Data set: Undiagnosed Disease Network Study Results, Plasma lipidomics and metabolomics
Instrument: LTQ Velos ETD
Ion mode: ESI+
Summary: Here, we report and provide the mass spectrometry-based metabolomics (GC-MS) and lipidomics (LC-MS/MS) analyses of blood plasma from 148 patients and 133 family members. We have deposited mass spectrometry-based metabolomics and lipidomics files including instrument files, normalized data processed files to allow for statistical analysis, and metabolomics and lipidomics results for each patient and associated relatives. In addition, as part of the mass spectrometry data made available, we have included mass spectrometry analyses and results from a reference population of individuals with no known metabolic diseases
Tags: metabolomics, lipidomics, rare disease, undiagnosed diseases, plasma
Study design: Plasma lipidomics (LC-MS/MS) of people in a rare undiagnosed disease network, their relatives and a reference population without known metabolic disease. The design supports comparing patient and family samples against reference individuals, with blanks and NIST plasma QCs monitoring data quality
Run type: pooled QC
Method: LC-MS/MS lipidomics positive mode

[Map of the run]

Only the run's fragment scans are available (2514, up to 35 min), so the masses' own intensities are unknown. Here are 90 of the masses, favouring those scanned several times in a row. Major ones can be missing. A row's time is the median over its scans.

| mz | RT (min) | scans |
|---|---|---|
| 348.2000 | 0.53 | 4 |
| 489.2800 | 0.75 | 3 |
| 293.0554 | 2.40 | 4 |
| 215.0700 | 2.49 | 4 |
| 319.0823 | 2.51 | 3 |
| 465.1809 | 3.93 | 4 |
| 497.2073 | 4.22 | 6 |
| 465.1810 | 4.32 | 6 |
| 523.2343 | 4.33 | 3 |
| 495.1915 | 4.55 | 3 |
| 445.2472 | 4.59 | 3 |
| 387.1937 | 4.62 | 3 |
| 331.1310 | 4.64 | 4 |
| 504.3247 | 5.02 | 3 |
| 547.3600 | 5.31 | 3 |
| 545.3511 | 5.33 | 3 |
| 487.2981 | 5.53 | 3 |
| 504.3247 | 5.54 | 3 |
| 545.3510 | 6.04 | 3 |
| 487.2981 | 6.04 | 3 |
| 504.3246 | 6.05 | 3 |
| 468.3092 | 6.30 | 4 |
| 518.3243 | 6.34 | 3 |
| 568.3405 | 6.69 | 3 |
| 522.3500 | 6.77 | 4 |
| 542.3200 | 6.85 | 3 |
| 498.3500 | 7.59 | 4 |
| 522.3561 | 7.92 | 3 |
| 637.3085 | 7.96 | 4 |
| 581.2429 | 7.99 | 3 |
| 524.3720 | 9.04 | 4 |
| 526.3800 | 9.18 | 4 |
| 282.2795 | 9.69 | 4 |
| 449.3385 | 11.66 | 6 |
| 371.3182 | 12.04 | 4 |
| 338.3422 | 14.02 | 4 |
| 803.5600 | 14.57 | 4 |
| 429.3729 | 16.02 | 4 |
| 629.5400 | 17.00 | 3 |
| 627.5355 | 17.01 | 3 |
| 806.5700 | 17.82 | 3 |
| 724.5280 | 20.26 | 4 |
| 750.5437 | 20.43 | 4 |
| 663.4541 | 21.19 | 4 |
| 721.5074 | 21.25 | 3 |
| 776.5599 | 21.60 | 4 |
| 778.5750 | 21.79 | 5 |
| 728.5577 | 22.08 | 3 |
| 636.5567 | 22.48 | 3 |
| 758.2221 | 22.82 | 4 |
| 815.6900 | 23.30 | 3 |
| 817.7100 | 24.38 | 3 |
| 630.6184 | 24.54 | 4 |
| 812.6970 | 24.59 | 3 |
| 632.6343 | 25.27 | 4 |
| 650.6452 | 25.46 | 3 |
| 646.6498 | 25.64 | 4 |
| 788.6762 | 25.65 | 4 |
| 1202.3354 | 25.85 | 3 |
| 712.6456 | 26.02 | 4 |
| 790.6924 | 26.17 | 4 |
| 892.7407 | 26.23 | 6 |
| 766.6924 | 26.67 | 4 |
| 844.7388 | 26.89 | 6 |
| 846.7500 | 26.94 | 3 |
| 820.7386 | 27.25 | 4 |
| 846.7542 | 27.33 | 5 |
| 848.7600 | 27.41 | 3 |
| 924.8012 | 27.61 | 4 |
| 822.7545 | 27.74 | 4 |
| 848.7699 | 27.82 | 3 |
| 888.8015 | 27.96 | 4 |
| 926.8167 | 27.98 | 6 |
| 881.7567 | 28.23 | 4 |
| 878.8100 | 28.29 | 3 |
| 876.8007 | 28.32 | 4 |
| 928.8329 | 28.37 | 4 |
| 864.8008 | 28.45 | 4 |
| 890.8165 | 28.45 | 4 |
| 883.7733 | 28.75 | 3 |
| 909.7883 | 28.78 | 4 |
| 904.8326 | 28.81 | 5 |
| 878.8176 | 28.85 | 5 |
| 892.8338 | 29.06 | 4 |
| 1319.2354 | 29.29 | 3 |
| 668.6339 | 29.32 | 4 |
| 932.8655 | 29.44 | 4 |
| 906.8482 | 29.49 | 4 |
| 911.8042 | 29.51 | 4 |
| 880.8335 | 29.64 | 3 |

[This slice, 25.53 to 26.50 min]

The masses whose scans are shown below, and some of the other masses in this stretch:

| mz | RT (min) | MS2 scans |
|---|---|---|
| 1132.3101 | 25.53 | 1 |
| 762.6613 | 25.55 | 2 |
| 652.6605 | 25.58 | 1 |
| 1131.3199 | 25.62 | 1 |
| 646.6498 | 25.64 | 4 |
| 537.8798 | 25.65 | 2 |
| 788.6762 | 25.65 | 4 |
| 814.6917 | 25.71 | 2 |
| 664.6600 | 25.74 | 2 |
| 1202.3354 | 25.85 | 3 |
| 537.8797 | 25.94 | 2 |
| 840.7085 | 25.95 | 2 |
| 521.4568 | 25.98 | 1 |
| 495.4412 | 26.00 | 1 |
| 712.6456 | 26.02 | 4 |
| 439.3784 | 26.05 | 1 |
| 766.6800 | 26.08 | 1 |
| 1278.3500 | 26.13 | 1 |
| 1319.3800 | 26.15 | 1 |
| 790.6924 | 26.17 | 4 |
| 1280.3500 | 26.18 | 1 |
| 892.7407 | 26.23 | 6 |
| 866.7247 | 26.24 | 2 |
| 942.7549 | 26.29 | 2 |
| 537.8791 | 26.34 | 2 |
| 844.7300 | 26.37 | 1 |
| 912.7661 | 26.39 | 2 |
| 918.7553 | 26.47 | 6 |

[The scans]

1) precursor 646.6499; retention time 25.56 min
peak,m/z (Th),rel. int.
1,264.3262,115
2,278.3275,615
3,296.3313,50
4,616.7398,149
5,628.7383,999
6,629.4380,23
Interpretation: Reads as inorganic or metal-containing ion. This scan alone may not settle the call.

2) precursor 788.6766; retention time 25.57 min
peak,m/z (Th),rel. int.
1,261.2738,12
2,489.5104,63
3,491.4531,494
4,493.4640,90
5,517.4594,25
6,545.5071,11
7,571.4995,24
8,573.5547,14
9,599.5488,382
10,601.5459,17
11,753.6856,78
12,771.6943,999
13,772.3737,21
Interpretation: Ion formula probably C49H90NO6+. Some main peaks are unassigned, so the spectrum may be mixed.

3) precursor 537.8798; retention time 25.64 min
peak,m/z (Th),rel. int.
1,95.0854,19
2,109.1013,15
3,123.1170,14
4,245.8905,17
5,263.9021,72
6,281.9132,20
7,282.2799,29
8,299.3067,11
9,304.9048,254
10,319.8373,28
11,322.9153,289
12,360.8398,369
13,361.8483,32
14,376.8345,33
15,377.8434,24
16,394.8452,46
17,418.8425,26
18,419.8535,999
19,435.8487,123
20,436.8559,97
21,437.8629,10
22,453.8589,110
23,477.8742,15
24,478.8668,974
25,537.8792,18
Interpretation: Reads as inorganic or metal-containing ion.

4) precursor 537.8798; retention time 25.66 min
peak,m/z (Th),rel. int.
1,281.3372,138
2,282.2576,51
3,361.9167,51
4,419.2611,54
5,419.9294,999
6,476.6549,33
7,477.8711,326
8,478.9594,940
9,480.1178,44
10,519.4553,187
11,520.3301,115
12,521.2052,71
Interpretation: Reads as inorganic or metal-containing ion.

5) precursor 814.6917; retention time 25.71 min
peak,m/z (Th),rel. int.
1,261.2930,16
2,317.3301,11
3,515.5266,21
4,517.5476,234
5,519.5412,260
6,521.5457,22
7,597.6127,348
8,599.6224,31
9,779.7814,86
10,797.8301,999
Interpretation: Ion formula probably C51H92NO6+. Some main peaks are unassigned, so the spectrum may be mixed.

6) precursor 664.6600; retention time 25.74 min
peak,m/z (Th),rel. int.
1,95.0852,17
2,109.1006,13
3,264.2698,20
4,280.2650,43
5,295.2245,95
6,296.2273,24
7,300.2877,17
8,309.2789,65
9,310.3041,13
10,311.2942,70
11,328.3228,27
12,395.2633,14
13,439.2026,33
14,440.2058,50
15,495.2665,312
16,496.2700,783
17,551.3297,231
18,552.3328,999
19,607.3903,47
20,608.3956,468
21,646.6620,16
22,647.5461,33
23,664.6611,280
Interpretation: Ion formula probably C43H86NO3+. Some main peaks are unassigned, so the spectrum may be mixed.

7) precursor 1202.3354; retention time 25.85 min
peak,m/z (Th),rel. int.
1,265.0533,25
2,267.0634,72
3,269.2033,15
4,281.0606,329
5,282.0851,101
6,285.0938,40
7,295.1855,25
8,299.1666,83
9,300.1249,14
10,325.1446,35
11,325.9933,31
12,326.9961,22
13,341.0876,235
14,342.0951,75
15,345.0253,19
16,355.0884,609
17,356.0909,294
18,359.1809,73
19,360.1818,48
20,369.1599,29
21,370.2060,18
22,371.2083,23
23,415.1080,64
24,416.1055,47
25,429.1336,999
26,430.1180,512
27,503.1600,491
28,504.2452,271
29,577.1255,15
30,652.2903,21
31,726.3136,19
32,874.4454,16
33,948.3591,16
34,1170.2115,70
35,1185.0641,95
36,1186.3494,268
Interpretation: Reads as siloxane background ion. This scan alone may not settle the call.

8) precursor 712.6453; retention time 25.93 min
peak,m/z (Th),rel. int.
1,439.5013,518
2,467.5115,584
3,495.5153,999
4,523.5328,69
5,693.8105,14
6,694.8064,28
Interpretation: The ion is C43H86NO6+. This scan alone may not settle the call.

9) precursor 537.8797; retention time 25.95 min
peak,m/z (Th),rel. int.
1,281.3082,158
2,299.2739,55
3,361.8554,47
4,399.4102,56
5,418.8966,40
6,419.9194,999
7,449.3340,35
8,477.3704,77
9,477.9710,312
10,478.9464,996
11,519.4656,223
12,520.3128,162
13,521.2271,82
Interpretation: Reads as inorganic or metal-containing ion.

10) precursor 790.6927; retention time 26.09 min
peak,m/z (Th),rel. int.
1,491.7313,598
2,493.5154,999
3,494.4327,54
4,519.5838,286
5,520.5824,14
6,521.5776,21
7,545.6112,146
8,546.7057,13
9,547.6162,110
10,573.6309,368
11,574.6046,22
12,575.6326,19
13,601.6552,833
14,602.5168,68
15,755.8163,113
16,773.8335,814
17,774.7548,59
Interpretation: The ion is C49H92NO6+. This scan alone may not settle the call.

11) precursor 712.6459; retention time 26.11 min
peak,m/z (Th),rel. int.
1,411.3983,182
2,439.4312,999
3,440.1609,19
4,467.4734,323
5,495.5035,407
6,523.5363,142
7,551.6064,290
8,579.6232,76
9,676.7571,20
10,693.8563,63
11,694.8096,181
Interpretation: The ion is C43H86NO6+. This scan alone may not settle the call. Some main peaks are unassigned, so the spectrum may be mixed.

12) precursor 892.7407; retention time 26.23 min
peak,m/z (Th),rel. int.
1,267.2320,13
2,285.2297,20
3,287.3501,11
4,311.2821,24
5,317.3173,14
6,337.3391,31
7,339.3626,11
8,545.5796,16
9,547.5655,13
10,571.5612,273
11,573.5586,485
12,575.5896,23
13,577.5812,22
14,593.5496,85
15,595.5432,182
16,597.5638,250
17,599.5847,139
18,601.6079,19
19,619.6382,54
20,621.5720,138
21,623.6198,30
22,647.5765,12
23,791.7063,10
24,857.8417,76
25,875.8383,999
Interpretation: Ion formula probably C57H98NO6+.

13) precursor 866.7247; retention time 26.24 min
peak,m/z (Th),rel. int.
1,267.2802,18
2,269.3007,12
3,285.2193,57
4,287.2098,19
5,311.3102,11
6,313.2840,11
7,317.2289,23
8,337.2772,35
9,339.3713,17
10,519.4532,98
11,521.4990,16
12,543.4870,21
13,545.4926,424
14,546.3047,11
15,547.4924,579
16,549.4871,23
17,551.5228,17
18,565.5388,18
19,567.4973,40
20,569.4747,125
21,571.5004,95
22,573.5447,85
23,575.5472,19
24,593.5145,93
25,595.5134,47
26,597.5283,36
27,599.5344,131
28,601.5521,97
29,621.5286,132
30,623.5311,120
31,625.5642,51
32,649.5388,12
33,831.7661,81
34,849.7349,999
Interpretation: The ion is C55H96NO6+. This scan alone may not settle the call.

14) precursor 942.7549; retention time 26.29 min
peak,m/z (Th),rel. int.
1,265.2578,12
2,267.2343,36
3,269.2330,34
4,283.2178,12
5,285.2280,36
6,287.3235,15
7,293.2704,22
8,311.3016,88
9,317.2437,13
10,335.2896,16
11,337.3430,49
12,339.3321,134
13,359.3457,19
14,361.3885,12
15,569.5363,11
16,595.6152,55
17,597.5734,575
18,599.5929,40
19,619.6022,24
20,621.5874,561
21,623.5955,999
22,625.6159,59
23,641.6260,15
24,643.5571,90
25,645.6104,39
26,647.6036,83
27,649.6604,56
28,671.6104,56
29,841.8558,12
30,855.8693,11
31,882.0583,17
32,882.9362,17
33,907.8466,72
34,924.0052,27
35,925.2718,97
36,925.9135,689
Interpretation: Ion formula probably C61H100NO6+.
Peaks: m/z 621.5874 C43H75NO+•; m/z 623.5955 C40H79O4+; m/z 671.6104 C48H79O+

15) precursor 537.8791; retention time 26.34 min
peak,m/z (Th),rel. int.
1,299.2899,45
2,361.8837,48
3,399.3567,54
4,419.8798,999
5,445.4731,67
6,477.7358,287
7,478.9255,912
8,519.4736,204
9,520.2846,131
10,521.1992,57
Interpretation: Reads as inorganic or metal-containing ion.

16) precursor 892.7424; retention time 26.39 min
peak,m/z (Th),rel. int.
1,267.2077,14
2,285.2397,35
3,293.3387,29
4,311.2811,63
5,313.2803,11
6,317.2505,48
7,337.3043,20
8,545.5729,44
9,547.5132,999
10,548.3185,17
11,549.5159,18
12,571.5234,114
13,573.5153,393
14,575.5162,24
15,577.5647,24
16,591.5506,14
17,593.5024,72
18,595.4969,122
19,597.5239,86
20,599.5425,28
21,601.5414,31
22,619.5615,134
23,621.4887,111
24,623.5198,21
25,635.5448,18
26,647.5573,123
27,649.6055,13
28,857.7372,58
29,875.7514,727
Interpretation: Ion formula probably C57H98NO6+. This scan alone may not settle the call.

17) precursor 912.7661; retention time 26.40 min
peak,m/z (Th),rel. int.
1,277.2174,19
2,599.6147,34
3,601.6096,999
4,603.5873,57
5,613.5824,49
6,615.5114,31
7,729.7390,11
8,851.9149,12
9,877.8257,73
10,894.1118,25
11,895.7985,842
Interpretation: Ion formula probably C57H102NO7+. This scan alone may not settle the call.

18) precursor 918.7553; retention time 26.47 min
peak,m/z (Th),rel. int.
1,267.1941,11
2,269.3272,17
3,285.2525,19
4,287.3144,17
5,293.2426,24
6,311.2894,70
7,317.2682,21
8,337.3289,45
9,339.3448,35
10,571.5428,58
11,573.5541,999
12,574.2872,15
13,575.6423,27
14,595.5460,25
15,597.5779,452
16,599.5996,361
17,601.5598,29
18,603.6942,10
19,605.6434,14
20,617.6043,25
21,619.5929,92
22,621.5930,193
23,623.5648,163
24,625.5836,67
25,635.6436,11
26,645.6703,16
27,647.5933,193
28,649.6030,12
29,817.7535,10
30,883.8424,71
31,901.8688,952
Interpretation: Ion formula probably C59H100NO6+. Some main peaks are unassigned, so the spectrum may be mixed.

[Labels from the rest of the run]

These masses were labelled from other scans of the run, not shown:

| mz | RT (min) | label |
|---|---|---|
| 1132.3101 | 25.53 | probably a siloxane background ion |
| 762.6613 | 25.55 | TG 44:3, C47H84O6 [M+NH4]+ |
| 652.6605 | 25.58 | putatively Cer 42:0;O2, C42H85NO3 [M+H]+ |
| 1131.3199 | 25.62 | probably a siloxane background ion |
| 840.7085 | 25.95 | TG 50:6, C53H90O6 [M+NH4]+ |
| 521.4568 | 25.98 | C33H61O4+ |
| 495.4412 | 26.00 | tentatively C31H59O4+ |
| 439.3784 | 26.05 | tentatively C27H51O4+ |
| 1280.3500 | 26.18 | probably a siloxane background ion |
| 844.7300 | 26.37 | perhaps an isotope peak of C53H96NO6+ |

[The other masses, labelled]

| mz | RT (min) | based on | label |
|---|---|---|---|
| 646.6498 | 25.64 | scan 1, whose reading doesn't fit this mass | no label |
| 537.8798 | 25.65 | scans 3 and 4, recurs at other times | probably an inorganic or metal-containing ion (perhaps background, or a peak's tail) |
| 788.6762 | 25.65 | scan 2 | tentatively C49H90NO6+ (the spectrum may be mixed) |
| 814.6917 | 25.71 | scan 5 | tentatively C51H92NO6+ (the spectrum may be mixed) |
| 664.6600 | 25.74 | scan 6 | tentatively C43H86NO3+ (the spectrum may be mixed) |
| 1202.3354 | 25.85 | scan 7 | probably a siloxane background ion |
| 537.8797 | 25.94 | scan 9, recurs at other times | probably an inorganic or metal-containing ion (perhaps background, or a peak's tail) |
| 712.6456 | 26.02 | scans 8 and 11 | probably C43H86NO6+ |
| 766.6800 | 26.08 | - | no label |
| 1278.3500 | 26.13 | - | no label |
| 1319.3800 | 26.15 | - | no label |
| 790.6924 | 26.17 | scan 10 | probably C49H92NO6+ |
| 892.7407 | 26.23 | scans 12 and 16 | tentatively C57H98NO6+ |
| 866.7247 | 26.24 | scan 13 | probably C55H96NO6+ |
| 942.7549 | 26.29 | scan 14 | tentatively C61H100NO6+ |
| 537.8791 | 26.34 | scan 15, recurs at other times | probably an inorganic or metal-containing ion (perhaps background, or a peak's tail) |
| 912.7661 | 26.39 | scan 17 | tentatively C57H102NO7+ |
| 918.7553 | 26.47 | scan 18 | tentatively C59H100NO6+ (the spectrum may be mixed) |